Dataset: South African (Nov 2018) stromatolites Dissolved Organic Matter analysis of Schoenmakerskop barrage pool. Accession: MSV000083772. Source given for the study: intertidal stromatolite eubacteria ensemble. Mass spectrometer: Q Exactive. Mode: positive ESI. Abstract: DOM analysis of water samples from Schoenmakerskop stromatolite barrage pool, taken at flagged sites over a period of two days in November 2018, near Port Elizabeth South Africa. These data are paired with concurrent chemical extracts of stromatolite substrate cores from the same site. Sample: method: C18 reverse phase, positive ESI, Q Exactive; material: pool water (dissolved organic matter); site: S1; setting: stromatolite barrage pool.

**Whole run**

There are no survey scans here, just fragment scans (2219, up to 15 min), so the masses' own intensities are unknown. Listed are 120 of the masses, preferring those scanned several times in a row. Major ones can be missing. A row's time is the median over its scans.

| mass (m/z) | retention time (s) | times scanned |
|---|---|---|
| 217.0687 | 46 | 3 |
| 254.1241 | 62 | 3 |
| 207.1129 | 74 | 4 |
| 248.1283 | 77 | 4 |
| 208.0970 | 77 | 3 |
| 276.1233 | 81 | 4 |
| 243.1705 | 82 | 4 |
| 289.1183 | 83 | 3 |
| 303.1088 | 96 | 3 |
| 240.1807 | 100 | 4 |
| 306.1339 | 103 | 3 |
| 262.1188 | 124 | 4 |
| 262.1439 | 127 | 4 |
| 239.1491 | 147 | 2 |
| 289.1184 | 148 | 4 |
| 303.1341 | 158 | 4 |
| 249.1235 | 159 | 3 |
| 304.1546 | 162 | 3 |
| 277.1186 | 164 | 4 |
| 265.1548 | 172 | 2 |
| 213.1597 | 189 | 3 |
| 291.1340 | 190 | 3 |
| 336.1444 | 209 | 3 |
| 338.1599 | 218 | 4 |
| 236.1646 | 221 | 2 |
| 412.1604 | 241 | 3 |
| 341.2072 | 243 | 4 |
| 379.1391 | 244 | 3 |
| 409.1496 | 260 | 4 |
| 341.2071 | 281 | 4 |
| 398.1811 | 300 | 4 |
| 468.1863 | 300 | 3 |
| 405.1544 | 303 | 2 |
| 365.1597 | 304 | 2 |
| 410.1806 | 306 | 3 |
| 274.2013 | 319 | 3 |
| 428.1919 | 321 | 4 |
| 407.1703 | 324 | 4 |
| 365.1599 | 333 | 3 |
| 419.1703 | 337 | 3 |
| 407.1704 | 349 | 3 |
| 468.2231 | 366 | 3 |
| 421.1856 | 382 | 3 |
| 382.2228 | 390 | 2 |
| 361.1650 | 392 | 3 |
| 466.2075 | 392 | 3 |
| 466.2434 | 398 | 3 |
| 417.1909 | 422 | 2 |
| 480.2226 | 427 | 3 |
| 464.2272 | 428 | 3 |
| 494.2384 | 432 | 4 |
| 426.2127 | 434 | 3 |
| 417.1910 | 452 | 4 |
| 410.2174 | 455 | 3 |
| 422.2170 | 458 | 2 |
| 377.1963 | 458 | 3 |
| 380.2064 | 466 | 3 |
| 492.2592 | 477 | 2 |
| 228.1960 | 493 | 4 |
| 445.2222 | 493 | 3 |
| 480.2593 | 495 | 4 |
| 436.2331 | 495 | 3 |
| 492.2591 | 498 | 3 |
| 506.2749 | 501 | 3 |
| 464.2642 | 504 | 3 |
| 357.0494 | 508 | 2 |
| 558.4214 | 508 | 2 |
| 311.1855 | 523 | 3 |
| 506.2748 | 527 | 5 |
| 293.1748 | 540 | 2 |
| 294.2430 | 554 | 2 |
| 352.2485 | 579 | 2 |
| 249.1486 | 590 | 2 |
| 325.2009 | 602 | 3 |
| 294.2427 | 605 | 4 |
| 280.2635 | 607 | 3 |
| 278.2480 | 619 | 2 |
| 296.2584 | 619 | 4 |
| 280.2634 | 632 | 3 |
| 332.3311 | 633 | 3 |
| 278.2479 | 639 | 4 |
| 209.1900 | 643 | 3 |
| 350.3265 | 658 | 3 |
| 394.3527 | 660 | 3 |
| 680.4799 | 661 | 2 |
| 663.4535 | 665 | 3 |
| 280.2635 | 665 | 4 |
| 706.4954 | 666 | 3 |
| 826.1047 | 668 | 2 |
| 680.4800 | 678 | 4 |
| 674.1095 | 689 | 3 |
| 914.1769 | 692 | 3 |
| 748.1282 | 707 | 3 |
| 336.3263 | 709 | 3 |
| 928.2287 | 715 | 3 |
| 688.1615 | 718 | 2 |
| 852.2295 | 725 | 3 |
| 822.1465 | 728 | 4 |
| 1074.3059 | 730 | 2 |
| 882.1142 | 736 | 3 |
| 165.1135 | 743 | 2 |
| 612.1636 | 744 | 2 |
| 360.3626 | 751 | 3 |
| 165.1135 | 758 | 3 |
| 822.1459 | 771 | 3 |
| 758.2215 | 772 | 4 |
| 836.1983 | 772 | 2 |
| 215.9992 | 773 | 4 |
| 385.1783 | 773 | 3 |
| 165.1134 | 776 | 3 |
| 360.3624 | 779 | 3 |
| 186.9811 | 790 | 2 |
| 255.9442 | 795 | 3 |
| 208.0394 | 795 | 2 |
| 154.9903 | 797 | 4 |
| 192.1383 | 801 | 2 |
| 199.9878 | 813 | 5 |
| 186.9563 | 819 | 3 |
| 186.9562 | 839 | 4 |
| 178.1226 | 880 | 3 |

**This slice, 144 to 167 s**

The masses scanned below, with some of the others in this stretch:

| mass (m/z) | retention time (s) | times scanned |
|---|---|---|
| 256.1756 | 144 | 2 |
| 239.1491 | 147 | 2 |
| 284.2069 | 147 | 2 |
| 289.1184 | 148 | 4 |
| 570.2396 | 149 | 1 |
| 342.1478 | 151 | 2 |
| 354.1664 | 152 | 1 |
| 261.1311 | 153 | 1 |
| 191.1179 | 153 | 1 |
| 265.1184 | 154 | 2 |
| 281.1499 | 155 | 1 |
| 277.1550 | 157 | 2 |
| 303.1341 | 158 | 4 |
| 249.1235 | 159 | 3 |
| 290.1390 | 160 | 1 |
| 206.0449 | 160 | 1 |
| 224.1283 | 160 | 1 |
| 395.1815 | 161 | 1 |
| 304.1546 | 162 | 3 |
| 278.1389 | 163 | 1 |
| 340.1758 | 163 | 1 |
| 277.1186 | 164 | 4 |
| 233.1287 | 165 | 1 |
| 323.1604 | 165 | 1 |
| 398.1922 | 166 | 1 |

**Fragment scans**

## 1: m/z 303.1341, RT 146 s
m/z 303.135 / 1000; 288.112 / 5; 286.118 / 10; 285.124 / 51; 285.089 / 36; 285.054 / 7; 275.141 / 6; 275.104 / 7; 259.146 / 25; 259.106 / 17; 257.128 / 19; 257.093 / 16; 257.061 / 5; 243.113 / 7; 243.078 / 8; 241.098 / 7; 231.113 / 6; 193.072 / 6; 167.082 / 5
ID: The ion is C16H19N2O4+. Another ion of the same compound would help confirm this.

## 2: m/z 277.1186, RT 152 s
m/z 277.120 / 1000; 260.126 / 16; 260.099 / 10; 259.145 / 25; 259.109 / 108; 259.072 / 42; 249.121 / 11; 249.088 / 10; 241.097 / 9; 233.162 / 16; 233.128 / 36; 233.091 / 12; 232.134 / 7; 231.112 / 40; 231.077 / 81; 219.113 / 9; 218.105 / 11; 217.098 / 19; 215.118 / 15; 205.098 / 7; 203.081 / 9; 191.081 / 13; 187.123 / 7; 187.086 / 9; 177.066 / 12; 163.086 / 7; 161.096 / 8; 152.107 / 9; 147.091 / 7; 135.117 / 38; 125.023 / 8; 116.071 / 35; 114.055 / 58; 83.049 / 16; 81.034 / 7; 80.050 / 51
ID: Ion C14H17N2O4+, likely [M+H]+ of C14H16N2O4; structure open. A better scan would help confirm this. Estimated probability 0.74.
Peak assignments: 277.120 = C14H17N2O4+ precursor; 241.097 = C14H13N2O2+; 233.128 = C13H17N2O2+; 231.112 = C13H15N2O2+; 231.077 = C12H11N2O3+; 219.113 = C12H15N2O2+; 218.105 = C12H14N2O2+•; 217.098 = C12H13N2O2+; 215.118 = C13H15N2O+; 205.098 = C11H13N2O2+; 203.081 = C11H11N2O2+; 191.081 = C10H11N2O2+; 187.123 = C12H15N2+; 187.086 = C11H11N2O+; 177.066 = C9H9N2O2+; 163.086 = C9H11N2O+; 161.096 = C11H13O+; 152.107 = C9H14NO+; 147.091 = C9H11N2+; 135.117 = C10H15+; 125.023 = C6H5O3+; 116.071 = C5H10NO2+; 114.055 = C5H8NO2+; 83.049 = C5H7O+; 81.034 = C5H5O+; 80.050 = C5H6N+

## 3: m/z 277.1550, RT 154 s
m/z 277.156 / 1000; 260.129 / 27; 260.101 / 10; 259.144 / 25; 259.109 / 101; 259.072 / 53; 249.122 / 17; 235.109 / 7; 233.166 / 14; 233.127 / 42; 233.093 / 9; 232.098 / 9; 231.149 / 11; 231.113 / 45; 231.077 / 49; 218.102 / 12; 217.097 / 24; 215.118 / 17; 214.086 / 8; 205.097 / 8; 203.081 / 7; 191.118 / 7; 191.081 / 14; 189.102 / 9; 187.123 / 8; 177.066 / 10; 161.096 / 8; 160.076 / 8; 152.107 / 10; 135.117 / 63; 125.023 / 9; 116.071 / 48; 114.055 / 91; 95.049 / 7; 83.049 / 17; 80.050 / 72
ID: Losses from the precursor: NH3 to 260.129, H2O to 259.144, CO2 to 233.166, C2H6O to 231.113. Fragments with one fitting formula: 152.107 C9H14NO+, 135.117 C10H15+, 125.023 C6H5O3+, 116.071 C5H10NO2+, 114.055 C5H8NO2+, 95.049 C6H7O+, 83.049 C5H7O+, 80.050 C5H6N+. Formula: undetermined. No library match.

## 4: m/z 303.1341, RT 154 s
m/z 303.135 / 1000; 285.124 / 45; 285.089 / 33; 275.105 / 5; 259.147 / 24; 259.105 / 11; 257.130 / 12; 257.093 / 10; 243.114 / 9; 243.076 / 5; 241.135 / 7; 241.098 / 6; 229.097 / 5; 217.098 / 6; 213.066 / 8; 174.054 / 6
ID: The ion is C16H19N2O4+. Another ion of the same compound would help confirm this.

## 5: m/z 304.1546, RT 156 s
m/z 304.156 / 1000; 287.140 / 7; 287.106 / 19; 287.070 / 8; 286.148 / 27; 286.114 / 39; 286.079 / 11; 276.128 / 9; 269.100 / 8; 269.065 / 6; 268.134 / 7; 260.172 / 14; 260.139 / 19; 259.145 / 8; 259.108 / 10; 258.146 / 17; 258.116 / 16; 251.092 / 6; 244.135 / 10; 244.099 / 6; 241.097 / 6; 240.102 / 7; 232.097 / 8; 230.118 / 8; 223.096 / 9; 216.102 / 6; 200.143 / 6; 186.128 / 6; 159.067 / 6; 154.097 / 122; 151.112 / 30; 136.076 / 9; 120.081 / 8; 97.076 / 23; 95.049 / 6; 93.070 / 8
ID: Fragments with one fitting formula: 159.067 C8H7N4+, 154.097 C7H12N3O+, 151.112 C10H15O+, 136.076 C8H10NO+, 120.081 C8H10N+, 97.076 C5H9N2+, 95.049 C6H7O+, 93.070 C7H9+. Formula: undetermined. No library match.

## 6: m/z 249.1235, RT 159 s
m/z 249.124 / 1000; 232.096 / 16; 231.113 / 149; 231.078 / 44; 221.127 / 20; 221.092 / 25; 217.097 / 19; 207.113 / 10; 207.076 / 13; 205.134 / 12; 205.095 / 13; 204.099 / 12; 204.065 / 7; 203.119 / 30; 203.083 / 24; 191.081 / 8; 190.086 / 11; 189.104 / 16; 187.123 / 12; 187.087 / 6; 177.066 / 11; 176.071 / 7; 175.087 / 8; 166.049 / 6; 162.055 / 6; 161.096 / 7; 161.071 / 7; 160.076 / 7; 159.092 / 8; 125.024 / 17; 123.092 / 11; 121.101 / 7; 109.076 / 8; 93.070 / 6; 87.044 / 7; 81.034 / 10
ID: The ion is C13H17N2O3+. Estimated probability 1.00.
Peak assignments: 249.124 = C13H17N2O3+ precursor; 232.096 = C13H14NO3+; 231.113 = C13H15N2O2+; 221.092 = C11H13N2O3+; 217.097 = C12H13N2O2+; 207.113 = C11H15N2O2+; 207.076 = C10H11N2O3+; 204.065 = C11H10NO3+; 191.081 = C10H11N2O2+; 190.086 = C11H12NO2+; 187.123 = C12H15N2+; 187.087 = C11H11N2O+; 177.066 = C9H9N2O2+; 176.071 = C10H10NO2+; 175.087 = C10H11N2O+; 161.096 = C11H13O+; 161.071 = C9H9N2O+; 160.076 = C10H10NO+; 159.092 = C10H11N2+; 125.024 = C6H5O3+; 123.092 = C7H11N2+; 121.101 = C9H13+; 109.076 = C6H9N2+; 93.070 = C7H9+; 87.044 = C4H7O2+; 81.034 = C5H5O+

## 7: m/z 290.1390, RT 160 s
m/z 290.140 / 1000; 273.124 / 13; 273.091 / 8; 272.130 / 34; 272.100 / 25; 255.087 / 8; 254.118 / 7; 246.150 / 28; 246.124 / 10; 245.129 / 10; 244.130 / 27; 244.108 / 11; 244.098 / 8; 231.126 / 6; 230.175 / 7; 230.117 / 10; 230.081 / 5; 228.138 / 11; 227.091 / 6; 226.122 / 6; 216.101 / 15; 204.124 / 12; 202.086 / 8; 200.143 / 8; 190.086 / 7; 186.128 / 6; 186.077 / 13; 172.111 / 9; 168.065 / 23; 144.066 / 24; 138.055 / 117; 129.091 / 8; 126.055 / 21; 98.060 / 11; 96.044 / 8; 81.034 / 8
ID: The ion is C16H20NO4+. Estimated probability 0.97.
Peak assignments: 290.140 = C16H20NO4+ precursor; 254.118 = C16H16NO2+; 230.117 = C14H16NO2+; 230.081 = C13H12NO3+; 228.138 = C15H18NO+; 226.122 = C15H16NO+; 202.086 = C12H12NO2+; 200.143 = C14H18N+; 190.086 = C11H12NO2+; 186.128 = C13H16N+; 186.077 = C8H12NO4+; 172.111 = C12H14N+; 168.065 = C8H10NO3+; 144.066 = C6H10NO3+; 138.055 = C7H8NO2+; 129.091 = C7H13O2+; 126.055 = C6H8NO2+; 98.060 = C5H8NO+; 96.044 = C5H6NO+; 81.034 = C5H5O+

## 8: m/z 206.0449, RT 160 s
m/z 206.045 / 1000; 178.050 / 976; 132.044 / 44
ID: Ion C10H8NO4+, likely [M+H]+ of C10H7NO4; structure open. Estimated probability 0.99.
Peak assignments: 206.045 = C10H8NO4+ precursor; 178.050 = C9H8NO3+; 132.044 = C8H6NO+
Ranked candidates for C10H7NO4 [M+H]+: xanthurenic acid, O=C(O)c1cc(O)c2cccc(O)c2n1, p=0.26; 6-hydroxykynurenic acid, O=C(O)c1cc(=O)c2cc(O)ccc2[nH]1, p=0.05; not listed, p=0.69

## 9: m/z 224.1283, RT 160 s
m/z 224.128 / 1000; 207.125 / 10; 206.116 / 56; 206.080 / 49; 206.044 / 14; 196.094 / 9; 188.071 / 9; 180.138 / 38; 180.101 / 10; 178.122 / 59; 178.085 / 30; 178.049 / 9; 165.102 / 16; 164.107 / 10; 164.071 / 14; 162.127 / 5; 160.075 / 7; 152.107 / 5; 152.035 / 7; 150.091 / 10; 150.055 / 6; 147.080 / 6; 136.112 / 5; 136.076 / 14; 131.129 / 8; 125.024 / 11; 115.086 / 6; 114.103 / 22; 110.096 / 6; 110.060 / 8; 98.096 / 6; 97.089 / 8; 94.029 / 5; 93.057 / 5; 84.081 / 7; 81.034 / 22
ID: The ion is C12H18NO3+. Estimated probability 0.97.
Peak assignments: 224.128 = C12H18NO3+ precursor; 207.125 = C12H17NO2+•; 180.138 = C11H18NO+; 180.101 = C10H14NO2+; 178.122 = C11H16NO+; 178.085 = C10H12NO2+; 164.107 = C10H14NO+; 164.071 = C9H10NO2+; 162.127 = C11H16N+; 160.075 = C10H10NO+; 152.107 = C9H14NO+; 152.035 = C7H6NO3+; 150.091 = C9H12NO+; 150.055 = C8H8NO2+; 147.080 = C10H11O+; 136.112 = C9H14N+; 136.076 = C8H10NO+; 125.024 = C6H5O3+; 110.096 = C7H12N+; 110.060 = C6H8NO+; 98.096 = C6H12N+; 94.029 = C5H4NO+; 84.081 = C5H10N+; 81.034 = C5H5O+

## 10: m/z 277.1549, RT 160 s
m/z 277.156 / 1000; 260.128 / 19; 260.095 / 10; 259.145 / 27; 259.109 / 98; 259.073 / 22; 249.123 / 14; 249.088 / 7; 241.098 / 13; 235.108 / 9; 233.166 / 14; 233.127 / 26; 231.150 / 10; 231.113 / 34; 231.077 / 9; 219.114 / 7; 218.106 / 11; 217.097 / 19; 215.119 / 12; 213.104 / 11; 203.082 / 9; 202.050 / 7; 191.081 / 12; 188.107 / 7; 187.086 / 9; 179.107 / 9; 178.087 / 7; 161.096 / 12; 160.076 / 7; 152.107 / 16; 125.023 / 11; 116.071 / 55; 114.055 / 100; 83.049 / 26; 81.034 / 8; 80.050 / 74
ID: Best ion formula, uncertain: C15H21N2O3+. Another ion of the same compound would help confirm this. Estimated probability 0.67.
Peak assignments: 277.156 = C15H21N2O3+ precursor; 260.128 = C15H18NO3+; 259.145 = C15H19N2O2+; 249.123 = C13H17N2O3+; 235.108 = C12H15N2O3+; 231.150 = C14H19N2O+; 231.113 = C13H15N2O2+; 219.114 = C12H15N2O2+; 218.106 = C12H14N2O2+•; 217.097 = C12H13N2O2+; 203.082 = C11H11N2O2+; 191.081 = C10H11N2O2+; 188.107 = C12H14NO+; 187.086 = C11H11N2O+; 179.107 = C11H15O2+; 178.087 = C10H12NO2+; 161.096 = C11H13O+; 160.076 = C10H10NO+; 152.107 = C9H14NO+; 125.023 = C6H5O3+; 116.071 = C5H10NO2+; 114.055 = C5H8NO2+; 83.049 = C5H7O+; 81.034 = C5H5O+; 80.050 = C5H6N+

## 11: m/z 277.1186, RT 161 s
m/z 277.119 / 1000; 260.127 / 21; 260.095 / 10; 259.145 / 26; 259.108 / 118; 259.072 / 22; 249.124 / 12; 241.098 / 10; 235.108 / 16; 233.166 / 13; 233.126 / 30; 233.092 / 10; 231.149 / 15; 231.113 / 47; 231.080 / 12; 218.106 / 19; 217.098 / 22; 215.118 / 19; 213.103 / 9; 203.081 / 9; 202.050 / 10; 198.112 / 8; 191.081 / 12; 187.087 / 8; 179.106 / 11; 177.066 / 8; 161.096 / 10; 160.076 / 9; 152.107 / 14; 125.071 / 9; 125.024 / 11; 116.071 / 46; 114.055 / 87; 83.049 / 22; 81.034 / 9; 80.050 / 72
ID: Ion C14H17N2O4+, likely [M+H]+ of C14H16N2O4; structure open. A better scan would help confirm this. Estimated probability 0.74.
Peak assignments: 277.119 = C14H17N2O4+ precursor; 259.108 = C14H15N2O3+; 235.108 = C12H15N2O3+; 233.092 = C12H13N2O3+; 231.113 = C13H15N2O2+; 218.106 = C12H14N2O2+•; 217.098 = C12H13N2O2+; 215.118 = C13H15N2O+; 213.103 = C13H13N2O+; 203.081 = C11H11N2O2+; 202.050 = C11H8NO3+; 191.081 = C10H11N2O2+; 187.087 = C11H11N2O+; 179.106 = C11H15O2+; 177.066 = C9H9N2O2+; 161.096 = C11H13O+; 160.076 = C10H10NO+; 152.107 = C9H14NO+; 125.071 = C6H9N2O+; 125.024 = C6H5O3+; 116.071 = C5H10NO2+; 114.055 = C5H8NO2+; 83.049 = C5H7O+; 81.034 = C5H5O+; 80.050 = C5H6N+

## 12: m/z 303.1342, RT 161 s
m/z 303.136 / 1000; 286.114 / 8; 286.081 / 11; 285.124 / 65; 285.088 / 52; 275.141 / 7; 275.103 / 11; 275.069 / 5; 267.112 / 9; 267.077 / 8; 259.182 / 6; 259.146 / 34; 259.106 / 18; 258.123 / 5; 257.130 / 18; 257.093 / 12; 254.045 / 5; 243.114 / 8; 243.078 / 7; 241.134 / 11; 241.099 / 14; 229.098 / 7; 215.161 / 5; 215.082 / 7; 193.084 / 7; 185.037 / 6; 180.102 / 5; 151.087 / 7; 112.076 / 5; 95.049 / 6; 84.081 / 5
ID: The ion is C16H19N2O4+. A better scan would help confirm this.

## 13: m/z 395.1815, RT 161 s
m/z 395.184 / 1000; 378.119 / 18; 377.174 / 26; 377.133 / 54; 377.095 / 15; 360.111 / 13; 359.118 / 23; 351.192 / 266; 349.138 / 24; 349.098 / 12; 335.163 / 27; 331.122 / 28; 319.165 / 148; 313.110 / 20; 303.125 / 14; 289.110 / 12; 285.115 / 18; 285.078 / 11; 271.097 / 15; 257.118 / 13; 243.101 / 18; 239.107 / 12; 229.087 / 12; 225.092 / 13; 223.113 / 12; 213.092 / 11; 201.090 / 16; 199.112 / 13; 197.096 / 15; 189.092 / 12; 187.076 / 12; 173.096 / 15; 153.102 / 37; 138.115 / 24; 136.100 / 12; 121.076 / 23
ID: Losses from the precursor: CO2 to 351.192. Tentative formulas, best first: C19H27N2O7+, score 0.77. Top candidate: [M+H]+ of C19H26N2O7. Assuming C19H27N2O7+: assigned ions: 351.192 C18H27N2O5+, 319.165 C17H23N2O4+, 271.097 C16H15O4+, 257.118 C16H17O3+, 243.101 C15H15O3+, 239.107 C16H15O2+, 213.092 C14H13O2+, 201.090 C13H13O2+, 199.112 C14H15O+, 197.096 C14H13O+, 189.092 C12H13O2+, 187.076 C12H11O2+, 173.096 C12H13O+, 153.102 C8H13N2O+, 121.076 C7H9N2+. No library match.

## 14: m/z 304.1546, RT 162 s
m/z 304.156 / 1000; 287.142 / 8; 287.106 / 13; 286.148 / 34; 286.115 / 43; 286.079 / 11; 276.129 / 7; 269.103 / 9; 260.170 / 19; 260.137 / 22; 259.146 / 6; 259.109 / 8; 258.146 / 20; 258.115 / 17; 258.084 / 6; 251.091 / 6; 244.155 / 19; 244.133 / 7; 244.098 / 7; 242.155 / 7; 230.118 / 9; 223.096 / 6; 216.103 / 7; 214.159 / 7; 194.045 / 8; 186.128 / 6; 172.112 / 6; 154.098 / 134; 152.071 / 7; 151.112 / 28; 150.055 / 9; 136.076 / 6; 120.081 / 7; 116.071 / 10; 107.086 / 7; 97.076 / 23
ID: Fragments with one fitting formula: 154.098 C7H12N3O+, 151.112 C10H15O+, 120.081 C8H10N+, 116.071 C5H10NO2+, 97.076 C5H9N2+. Formula: undetermined. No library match.

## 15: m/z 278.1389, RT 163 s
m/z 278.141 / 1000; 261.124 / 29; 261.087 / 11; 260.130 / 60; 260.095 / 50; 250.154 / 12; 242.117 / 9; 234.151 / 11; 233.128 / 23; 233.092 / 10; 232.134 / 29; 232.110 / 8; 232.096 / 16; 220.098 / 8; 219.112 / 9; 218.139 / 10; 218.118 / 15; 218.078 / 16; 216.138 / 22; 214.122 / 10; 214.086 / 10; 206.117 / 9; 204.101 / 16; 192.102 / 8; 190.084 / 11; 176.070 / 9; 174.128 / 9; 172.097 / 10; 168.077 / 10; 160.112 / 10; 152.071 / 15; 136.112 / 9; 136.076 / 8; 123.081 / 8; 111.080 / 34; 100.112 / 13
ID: Losses from the precursor: CH2O2 to 232.134, C2H6O to 232.096, C2H4O2 to 218.118, CH2O2 + H2O to 214.122. Fragments with one fitting formula: 174.128 C12H16N+, 172.097 C8H14NO3+, 160.112 C11H14N+, 152.071 C8H10NO2+, 136.112 C9H14N+, 136.076 C8H10NO+, 123.081 C8H11O+, 111.080 C7H11O+, 100.112 C6H14N+. Formula: undetermined. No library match.

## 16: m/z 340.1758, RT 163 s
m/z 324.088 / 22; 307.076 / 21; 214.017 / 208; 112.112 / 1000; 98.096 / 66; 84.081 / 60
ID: Best ion formula, uncertain: C17H26NO6+. Estimated probability 0.81.
Peak assignments: 112.112 = C7H14N+; 98.096 = C6H12N+; 84.081 = C5H10N+

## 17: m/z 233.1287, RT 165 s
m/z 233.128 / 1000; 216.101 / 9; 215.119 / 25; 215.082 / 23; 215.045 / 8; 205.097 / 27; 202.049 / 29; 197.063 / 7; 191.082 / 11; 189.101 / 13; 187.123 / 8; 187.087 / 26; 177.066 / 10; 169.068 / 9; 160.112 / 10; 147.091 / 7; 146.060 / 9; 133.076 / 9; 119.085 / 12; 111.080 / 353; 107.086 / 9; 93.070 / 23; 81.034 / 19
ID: Ion C13H17N2O2+, likely [M+H]+ of C13H16N2O2; structure open. Estimated probability 0.85.
Peak assignments: 233.128 = C13H17N2O2+ precursor; 215.119 = C13H15N2O+; 205.097 = C11H13N2O2+; 187.087 = C11H11N2O+; 111.080 = C7H11O+; 93.070 = C7H9+; 81.034 = C5H5O+
Ranked candidates for C13H16N2O2 [M+H]+: Pirmagrel, O=C(O)CCCCCc1cccc2cncn12, p=0.44; not listed, p=0.56

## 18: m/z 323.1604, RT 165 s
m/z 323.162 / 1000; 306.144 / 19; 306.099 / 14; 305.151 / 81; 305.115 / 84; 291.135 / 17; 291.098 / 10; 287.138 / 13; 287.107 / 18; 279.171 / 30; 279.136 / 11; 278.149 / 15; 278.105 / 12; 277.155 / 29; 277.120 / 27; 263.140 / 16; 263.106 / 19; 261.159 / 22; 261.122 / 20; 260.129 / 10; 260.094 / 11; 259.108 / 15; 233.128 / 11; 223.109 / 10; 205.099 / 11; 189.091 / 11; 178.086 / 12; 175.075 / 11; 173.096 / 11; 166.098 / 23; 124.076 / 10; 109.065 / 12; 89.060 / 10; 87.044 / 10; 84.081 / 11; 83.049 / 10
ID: Losses from the precursor: H2O to 305.151, CH4O to 291.135, CO2 to 279.171, CH2O2 to 277.155. Fragments with one fitting formula: 166.098 C8H12N3O+, 124.076 C7H10NO+, 109.065 C7H9O+, 89.060 C4H9O2+, 87.044 C4H7O2+, 84.081 C5H10N+, 83.049 C5H7O+. Formula: undetermined. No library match.

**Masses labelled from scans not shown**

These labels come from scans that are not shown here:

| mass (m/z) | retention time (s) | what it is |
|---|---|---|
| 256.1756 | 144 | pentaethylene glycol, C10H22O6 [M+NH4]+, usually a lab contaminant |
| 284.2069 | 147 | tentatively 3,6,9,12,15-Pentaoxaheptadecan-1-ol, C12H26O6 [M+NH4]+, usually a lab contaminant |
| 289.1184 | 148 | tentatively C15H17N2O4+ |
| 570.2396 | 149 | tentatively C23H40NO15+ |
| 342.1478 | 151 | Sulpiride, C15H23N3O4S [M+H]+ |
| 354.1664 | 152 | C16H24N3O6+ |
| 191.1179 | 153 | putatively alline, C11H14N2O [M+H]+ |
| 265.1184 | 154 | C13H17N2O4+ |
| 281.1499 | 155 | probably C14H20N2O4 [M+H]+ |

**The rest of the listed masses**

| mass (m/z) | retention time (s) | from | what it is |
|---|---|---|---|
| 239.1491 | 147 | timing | probably [M+H]+ of the molecule that gives 256.1756 (pentaethylene glycol), usually a lab contaminant |
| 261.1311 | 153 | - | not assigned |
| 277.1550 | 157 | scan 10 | tentatively C15H21N2O3+ |
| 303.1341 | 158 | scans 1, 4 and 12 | probably C16H19N2O4+ |
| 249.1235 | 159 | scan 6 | C13H17N2O3+ |
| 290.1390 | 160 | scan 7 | C16H20NO4+ |
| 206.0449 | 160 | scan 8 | probably C10H7NO4 [M+H]+ |
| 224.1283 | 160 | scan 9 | C12H18NO3+ |
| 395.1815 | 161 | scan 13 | not assigned |
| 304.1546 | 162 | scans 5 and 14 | not assigned |
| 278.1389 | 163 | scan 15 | not assigned |
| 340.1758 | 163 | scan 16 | tentatively C17H26NO6+ |
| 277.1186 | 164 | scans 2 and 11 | probably C14H16N2O4 [M+H]+ |
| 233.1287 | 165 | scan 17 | probably C13H16N2O2 [M+H]+ |
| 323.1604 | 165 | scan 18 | not assigned |
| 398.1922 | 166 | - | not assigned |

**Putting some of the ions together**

- At 144 s, 2 masses probably come from one molecule, pentaethylene glycol (C10H22O6), usually a lab contaminant: 256.1756 [M+NH4]+ and 239.1491 [M+H]+.